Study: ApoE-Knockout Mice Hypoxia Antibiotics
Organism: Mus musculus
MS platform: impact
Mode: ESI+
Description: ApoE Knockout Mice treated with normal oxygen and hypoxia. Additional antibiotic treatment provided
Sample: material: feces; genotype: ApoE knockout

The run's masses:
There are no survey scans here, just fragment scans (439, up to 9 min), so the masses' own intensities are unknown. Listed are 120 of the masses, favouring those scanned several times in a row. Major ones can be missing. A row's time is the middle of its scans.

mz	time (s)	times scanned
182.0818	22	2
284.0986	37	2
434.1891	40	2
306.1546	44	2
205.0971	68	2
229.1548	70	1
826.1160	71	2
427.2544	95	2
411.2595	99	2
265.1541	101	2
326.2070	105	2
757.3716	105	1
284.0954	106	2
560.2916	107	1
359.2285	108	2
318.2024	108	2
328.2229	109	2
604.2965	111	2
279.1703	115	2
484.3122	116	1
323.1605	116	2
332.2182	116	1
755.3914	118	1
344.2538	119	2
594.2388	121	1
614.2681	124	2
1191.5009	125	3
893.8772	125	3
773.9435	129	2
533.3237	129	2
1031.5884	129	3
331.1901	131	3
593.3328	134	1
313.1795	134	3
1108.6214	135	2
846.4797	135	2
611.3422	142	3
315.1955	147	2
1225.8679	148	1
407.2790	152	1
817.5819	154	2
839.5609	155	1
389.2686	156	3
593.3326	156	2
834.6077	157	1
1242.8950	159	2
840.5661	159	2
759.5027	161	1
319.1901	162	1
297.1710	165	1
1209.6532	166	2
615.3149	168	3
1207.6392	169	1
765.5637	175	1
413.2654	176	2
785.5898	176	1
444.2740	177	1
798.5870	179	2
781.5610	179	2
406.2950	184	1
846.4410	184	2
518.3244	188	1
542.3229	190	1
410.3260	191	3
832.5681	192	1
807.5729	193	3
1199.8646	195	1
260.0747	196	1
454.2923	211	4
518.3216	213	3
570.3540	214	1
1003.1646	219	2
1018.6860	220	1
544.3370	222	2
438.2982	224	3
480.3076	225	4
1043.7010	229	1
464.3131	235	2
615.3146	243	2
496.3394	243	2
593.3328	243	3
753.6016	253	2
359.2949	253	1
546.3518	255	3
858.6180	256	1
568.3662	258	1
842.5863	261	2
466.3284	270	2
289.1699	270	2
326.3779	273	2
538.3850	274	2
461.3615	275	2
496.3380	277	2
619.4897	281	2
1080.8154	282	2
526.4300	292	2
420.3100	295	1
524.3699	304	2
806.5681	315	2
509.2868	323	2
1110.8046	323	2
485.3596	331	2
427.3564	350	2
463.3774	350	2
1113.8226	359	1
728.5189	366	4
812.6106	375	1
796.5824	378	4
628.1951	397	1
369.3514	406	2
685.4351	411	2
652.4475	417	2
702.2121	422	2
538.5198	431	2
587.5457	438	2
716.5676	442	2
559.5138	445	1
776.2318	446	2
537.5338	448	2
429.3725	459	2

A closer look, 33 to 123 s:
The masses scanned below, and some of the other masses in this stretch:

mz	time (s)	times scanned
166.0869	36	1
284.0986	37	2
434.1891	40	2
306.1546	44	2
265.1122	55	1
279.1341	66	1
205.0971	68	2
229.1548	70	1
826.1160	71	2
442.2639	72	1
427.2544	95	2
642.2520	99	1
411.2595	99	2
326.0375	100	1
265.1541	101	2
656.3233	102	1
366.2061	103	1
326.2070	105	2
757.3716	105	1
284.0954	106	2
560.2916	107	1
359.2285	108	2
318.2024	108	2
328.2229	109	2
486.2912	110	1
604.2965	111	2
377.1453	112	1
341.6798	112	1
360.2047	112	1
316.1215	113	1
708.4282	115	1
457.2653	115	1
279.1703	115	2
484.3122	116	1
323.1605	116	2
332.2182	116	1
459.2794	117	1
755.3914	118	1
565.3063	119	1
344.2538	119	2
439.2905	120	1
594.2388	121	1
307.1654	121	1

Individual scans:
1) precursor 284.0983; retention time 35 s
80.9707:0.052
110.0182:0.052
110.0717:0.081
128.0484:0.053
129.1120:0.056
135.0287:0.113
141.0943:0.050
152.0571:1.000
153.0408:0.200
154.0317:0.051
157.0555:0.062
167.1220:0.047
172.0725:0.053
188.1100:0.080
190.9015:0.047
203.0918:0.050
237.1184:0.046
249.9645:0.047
Precursor loses C5H8O4 to 152.0571. C10H14N5O5+; most likely C10H13N5O5 as [M+H]+. No structure assigned.
Chance of each structure for C10H13N5O5 [M+H]+: Guanosine, Nc1nc2c(ncn2C2OC(CO)C(O)C2O)c(=O)[nH]1 0.28; Crotonoside, Nc1nc(O)nc2c1ncn2C1OC(CO)C(O)C1O 0.04; other 0.68

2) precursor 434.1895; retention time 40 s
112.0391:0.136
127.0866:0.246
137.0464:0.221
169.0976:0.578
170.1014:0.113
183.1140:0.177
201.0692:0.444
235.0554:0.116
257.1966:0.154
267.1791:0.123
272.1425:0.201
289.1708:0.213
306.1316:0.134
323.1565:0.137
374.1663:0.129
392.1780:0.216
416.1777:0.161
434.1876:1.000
C17H32N5O4S2+; most likely C17H31N5O4S2 as [M+H]+. No structure assigned.

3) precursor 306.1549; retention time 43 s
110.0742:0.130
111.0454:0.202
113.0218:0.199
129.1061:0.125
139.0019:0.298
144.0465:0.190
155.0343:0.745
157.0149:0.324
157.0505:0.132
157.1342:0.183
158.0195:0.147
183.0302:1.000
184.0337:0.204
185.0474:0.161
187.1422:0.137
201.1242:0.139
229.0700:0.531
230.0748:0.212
Tentative composition C13H24NO7+. Some main peaks are unassigned, so the spectrum may be mixed.

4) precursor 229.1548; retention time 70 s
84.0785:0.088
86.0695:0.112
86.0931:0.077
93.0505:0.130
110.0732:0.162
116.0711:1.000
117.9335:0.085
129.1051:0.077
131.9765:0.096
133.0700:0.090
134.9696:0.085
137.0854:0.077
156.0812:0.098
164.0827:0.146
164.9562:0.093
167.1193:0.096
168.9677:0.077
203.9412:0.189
C11H21N2O3+; most likely C11H20N2O3 as [M+H]+. No structure assigned. Class: Carboxylic acids and derivatives.

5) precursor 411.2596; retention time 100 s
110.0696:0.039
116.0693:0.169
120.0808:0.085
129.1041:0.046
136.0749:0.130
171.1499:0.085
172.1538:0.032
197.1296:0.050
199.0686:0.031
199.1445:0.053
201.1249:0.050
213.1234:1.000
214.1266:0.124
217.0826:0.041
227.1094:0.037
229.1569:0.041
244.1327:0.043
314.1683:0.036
Tentatively CC(C)C(N)C(=O)NC(C(=O)N1CCCC1C(=O)N1CCCC1C(=O)O)C(C)C or a related isomer (C20H34N4O5, [M+H]+). Class: Polypeptides.

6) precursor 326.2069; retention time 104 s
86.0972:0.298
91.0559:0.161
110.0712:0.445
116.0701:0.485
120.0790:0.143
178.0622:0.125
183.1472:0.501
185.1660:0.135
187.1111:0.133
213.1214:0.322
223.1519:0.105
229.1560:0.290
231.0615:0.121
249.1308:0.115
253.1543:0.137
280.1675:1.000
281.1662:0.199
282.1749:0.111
Tentative composition C16H28N3O4+. This spectrum alone may not be enough to confirm it.

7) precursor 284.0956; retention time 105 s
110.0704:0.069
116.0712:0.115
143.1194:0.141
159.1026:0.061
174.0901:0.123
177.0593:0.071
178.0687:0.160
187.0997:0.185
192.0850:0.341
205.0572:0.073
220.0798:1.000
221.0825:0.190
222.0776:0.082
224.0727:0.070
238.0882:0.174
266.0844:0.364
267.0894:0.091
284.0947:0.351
Precursor loses CH2O2 + H2O to 220.0798. C13H18NO4S+; most likely C13H17NO4S as [M+H]+. No structure assigned.

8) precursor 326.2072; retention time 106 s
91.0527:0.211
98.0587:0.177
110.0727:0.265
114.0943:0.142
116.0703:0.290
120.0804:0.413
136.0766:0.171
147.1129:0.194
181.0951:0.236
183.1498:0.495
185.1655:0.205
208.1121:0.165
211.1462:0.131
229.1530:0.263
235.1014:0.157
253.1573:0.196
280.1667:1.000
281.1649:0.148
Precursor loses C2H6O to 280.1667. By mass alone: 147.1129 C6H15N2O2+, 136.0766 C8H10NO+, 120.0804 C8H10N+, 116.0703 C5H10NO2+. Ranked ion formulas (unconfirmed): C16H28N3O4+, score 0.25. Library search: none.

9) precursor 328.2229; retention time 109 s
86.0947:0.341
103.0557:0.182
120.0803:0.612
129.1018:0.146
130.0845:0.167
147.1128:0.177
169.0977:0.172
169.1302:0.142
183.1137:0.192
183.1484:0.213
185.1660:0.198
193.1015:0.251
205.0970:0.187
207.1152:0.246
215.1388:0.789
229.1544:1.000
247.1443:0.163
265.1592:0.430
Tentative composition C16H30N3O4+.
Chance of each structure for C16H29N3O4 [M+H]+: CCC(C)C(NC(=O)C1CCCN1C(=O)C(N)C(C)C)C(=O)O 0.08; Diprotin B, CC(C)CC(NC(=O)C1CCCN1C(=O)C(N)C(C)C)C(=O)O 0.07; Ile-Pro-Val, CCC(C)C(N)C(=O)N1CCCC1C(=O)NC(C(=O)O)C(C)C 0.04; other 0.81

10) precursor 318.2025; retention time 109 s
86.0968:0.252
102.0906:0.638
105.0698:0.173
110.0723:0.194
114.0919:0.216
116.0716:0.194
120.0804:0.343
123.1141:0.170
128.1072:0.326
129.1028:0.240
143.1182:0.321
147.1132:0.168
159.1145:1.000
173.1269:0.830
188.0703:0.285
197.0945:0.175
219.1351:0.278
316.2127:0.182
Tentative composition C14H28N3O5+. A better scan would help confirm this.

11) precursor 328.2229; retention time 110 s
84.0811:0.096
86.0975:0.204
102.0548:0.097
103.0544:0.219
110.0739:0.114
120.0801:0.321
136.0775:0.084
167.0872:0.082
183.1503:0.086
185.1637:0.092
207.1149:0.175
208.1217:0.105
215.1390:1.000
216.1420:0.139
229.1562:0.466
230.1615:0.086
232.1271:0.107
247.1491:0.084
C16H30N3O4+; most likely C16H29N3O4 as [M+H]+. No structure assigned.
Chance of each structure for C16H29N3O4 [M+H]+: CCC(C)C(NC(=O)C1CCCN1C(=O)C(N)C(C)C)C(=O)O 0.04; Leu-Pro-Val, CC(C)CC(N)C(=O)N1CCCC1C(=O)NC(C(=O)O)C(C)C 0.04; Ile-Val-Pro, CCC(C)C(N)C(=O)NC(C(=O)N1CCCC1C(=O)O)C(C)C 0.04; Ile-Pro-Val, CCC(C)C(N)C(=O)N1CCCC1C(=O)NC(C(=O)O)C(C)C 0.03; other 0.85

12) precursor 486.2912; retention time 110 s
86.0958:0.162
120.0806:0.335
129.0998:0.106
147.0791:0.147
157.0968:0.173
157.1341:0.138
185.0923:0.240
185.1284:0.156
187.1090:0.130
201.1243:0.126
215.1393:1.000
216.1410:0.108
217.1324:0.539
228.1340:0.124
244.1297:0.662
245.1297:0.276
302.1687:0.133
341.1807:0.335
C22H40N5O7+; most likely C22H39N5O7 as [M+H]+. No structure assigned. Class: Polypeptides. A better scan would help confirm this.

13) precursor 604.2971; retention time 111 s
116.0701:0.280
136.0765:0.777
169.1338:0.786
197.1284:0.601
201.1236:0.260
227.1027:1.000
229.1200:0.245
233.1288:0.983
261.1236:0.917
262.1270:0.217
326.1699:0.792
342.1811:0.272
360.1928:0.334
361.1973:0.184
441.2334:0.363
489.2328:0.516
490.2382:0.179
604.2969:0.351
Likely beta-casochemotide-1, CC(C)C(NC(=O)C1CCCN1C(=O)C(N)Cc1ccc(O)cc1)C(=O)NC(CCC(=O)O)C(=O)N1CCCC1C(=O)O or a close isomer (C29H41N5O9, [M+H]+). Class: Polypeptides.

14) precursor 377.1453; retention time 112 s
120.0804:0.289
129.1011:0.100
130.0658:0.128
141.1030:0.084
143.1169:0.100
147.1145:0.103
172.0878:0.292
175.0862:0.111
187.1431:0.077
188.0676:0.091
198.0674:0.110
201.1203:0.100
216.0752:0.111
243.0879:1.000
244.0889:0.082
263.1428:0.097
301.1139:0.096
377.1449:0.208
Tentatively Riboflavin, Cc1cc2nc3c(=O)[nH]c(=O)nc-3n(CC(O)C(O)C(O)CO)c2cc1C (C17H20N4O6, [M+H]+). Class: Pteridines and derivatives.
Chance of each structure for C17H20N4O6 [M+H]+: Riboflavin, Cc1cc2nc3c(=O)[nH]c(=O)nc-3n(CC(O)C(O)C(O)CO)c2cc1C 0.58; Cc1ccc2c(nc3c(=O)[nH]c(=O)nc-3n2CC(O)C(O)C(O)CO)c1C 0.06; other 0.36

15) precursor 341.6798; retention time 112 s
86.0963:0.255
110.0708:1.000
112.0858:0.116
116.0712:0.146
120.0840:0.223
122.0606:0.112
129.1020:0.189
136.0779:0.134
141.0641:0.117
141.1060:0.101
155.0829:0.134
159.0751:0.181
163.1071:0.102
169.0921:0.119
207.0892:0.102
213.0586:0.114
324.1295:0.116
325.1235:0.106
By mass alone: 122.0606 C7H8NO+, 116.0712 C5H10NO2+, 110.0708 C5H8N3+, 86.0963 C5H12N+. Formula: undetermined. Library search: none.

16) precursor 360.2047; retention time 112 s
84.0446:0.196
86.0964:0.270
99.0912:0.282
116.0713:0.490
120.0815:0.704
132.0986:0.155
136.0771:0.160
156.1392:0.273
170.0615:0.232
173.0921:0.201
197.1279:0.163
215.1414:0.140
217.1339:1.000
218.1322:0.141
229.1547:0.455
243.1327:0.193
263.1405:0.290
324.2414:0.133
By mass alone: 156.1392 C9H18NO+, 120.0815 C8H10N+, 116.0713 C5H10NO2+, 99.0912 C5H11N2+, 86.0964 C5H12N+. Ranked ion formulas (unconfirmed): C16H31N3O4P+, score 0.10. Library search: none.

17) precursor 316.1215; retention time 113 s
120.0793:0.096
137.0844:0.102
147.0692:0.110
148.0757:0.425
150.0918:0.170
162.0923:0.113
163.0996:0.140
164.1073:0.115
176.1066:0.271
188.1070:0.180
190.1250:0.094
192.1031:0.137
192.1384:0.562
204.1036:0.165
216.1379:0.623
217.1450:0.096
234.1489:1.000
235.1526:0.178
By mass alone: 164.1073 C10H14NO+, 150.0918 C9H12NO+. Ranked ion formulas (unconfirmed): C14H22NO5S+, score 0.21. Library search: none.

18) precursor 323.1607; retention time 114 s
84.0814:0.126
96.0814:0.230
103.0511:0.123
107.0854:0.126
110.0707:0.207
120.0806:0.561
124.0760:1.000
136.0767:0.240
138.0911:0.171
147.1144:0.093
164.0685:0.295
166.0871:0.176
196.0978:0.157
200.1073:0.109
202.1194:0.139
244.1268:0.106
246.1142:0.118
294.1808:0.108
Tentative composition C16H23N2O5+. A better scan would help confirm this.

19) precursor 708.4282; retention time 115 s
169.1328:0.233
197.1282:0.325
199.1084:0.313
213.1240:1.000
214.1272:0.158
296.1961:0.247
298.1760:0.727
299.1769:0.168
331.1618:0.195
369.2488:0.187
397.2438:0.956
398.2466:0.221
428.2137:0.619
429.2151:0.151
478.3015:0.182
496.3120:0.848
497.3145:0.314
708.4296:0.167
Likely CC(C)C(NC(=O)C(NC(=O)C1CCCN1C(=O)C(N)C(C)O)C(C)C)C(=O)NC(C(=O)N1CCCC1C(=O)N1CCCC1C(=O)O)C(C)C or a close isomer (C34H57N7O9, [M+H]+). Class: Polypeptides.

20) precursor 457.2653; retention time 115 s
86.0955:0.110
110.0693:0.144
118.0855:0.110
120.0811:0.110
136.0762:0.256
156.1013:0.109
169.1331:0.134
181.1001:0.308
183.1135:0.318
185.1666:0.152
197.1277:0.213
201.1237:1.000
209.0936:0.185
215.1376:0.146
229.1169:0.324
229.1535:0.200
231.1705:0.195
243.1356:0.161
Tentative composition C21H37N4O7+.

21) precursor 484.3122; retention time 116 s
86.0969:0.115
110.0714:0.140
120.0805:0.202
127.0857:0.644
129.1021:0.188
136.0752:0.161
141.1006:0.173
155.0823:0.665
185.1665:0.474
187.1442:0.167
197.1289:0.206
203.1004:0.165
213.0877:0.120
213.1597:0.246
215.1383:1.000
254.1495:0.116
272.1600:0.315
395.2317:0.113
Tentative composition C23H42N5O6+.
Chance of each structure for C23H41N5O6 [M+H]+: CCC(C)C(N)C(=O)NC(C(=O)NCC(=O)N1CCCC1C(=O)NC(C(=O)O)C(C)C)C(C)C (in silico) 0.09; CC(C)CC(NC(=O)C(N)C(C)C)C(=O)NCC(=O)N1CCCC1C(=O)NC(C(=O)O)C(C)C 0.04; other 0.87

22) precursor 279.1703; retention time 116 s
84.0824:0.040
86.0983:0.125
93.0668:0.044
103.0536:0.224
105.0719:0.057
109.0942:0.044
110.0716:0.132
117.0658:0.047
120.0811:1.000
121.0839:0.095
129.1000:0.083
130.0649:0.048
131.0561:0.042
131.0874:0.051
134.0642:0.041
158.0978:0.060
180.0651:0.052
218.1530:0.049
Tentatively H-Phe-Leu-OH, CC(C)CC(NC(=O)C(N)Cc1ccccc1)C(=O)O or a related isomer (C15H22N2O3, [M+H]+). Class: Carboxylic acids and derivatives.
Chance of each structure for C15H22N2O3 [M+H]+: H-Phe-Leu-OH, CC(C)CC(NC(=O)C(N)Cc1ccccc1)C(=O)O 0.21; H-Leu-Phe-OH, CC(C)CC(N)C(=O)NC(Cc1ccccc1)C(=O)O 0.07; Phenylalanylisoleucine, CCC(C)C(NC(=O)C(N)Cc1ccccc1)C(=O)O 0.05; other 0.67

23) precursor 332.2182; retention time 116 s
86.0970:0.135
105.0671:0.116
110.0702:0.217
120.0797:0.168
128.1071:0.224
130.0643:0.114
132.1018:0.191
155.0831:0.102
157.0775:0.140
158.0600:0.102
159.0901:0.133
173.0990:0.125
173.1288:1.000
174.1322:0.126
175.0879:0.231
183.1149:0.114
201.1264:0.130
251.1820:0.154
Tentative composition C15H30N3O5+. A better scan would help confirm this.
Chance of each structure for C15H29N3O5 [M+H]+: Ser-Leu-Leu, CC(C)CC(NC(=O)C(CC(C)C)NC(=O)C(N)CO)C(=O)O 0.08; Thr-Val-Leu, CC(C)CC(NC(=O)C(NC(=O)C(N)C(C)O)C(C)C)C(=O)O 0.07; Ser-Ile-Ile, CCC(C)C(NC(=O)C(NC(=O)C(N)CO)C(C)CC)C(=O)O 0.07; Ser-Ile-Leu, CCC(C)C(NC(=O)C(N)CO)C(=O)NC(CC(C)C)C(=O)O 0.04; Ser-Leu-Ile, CCC(C)C(NC(=O)C(CC(C)C)NC(=O)C(N)CO)C(=O)O 0.03; other 0.71

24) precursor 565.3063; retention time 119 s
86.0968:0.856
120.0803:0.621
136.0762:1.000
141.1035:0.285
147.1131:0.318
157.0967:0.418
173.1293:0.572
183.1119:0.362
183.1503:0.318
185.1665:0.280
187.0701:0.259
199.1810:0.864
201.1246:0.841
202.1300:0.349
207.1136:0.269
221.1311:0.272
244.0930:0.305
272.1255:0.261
By mass alone: 147.1131 C6H15N2O2+, 136.0762 C8H10NO+, 120.0803 C8H10N+, 86.0968 C5H12N+. Formula: undetermined. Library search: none.

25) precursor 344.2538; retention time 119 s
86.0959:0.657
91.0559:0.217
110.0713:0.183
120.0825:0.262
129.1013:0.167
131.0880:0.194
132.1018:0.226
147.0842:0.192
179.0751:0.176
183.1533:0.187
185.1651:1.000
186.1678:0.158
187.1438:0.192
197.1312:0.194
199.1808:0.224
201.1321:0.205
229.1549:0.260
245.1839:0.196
Tentative composition C17H34N3O4+.

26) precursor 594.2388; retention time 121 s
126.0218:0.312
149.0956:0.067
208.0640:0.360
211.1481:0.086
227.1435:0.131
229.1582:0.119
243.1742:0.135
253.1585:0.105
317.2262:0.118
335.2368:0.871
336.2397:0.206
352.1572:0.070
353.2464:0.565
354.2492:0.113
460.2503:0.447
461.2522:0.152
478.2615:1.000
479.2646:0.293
C26H44NO10S2+; most likely C26H43NO10S2 as [M+H]+. No structure assigned. Class: Steroids and steroid derivatives.
Chance of each structure for C26H43NO10S2 [M+H]+: CC(CCC(=O)NCCS(=O)(=O)O)C1CCC2C3C(=O)CC4CC(OS(=O)(=O)O)CCC4(C)C3CC(O)C12C (in silico) 0.04; CC(CCC(=O)NCCS(=O)(=O)O)C1CCC2C3C(OS(=O)(=O)O)CC4CC(=O)CCC4(C)C3CC(O)C12C (in silico) 0.03; CC(CCC(=O)NCCS(=O)(=O)O)C1CCC2C3C(O)CC4CC(=O)CCC4(C)C3CC(OS(=O)(=O)O)C12C (in silico) 0.03; other 0.90

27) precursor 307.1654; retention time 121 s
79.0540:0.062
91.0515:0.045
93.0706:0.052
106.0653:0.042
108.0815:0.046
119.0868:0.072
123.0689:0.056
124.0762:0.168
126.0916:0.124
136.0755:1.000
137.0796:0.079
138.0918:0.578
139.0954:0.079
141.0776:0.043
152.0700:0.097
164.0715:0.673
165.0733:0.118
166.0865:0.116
Tentative composition C16H23N2O4+. A better scan would help confirm this.

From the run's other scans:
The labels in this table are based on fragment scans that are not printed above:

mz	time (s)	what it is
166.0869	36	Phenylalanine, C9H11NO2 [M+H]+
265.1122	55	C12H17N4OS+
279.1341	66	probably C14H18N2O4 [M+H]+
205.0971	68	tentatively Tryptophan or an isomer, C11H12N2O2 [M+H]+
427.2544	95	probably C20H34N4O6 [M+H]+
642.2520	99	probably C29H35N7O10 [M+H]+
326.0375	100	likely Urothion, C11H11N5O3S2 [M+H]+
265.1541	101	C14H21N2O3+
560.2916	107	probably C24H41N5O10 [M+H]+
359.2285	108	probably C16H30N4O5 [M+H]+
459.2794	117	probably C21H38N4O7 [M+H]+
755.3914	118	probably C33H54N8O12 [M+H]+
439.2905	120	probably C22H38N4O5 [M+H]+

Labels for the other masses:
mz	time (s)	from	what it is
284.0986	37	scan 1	probably C10H13N5O5 [M+H]+
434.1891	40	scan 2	probably C17H31N5O4S2 [M+H]+
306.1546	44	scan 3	tentatively C13H24NO7+ (the spectrum may be mixed)
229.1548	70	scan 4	probably C11H20N2O3 [M+H]+
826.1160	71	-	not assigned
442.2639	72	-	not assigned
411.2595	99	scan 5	tentatively CC(C)C(N)C(=O)NC(C(=O)N1CCCC1C(=O)N1CCCC1C(=O)O)C(C)C or an isomer, C20H34N4O5 [M+H]+
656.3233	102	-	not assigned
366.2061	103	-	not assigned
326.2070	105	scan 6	tentatively C16H28N3O4+
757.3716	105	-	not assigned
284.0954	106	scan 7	probably C13H17NO4S [M+H]+
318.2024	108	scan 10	tentatively C14H28N3O5+
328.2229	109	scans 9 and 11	probably C16H29N3O4 [M+H]+
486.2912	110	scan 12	probably C22H39N5O7 [M+H]+
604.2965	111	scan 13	likely beta-casochemotide-1 or an isomer, C29H41N5O9 [M+H]+
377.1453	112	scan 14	tentatively Riboflavin, C17H20N4O6 [M+H]+
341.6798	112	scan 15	not assigned
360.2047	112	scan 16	not assigned
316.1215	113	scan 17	not assigned
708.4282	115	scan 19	likely CC(C)C(NC(=O)C(NC(=O)C1CCCN1C(=O)C(N)C(C)O)C(C)C)C(=O)NC(C(=O)N1CCCC1C(=O)N1CCCC1C(=O)O)C(C)C or an isomer, C34H57N7O9 [M+H]+
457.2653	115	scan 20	tentatively C21H37N4O7+
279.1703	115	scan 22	tentatively H-Phe-Leu-OH or an isomer, C15H22N2O3 [M+H]+
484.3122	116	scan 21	tentatively C23H42N5O6+
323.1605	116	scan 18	tentatively C16H23N2O5+
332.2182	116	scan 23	tentatively C15H30N3O5+
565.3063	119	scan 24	not assigned
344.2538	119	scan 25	tentatively C17H34N3O4+
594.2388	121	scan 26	probably C26H43NO10S2 [M+H]+
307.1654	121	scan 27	tentatively C16H23N2O4+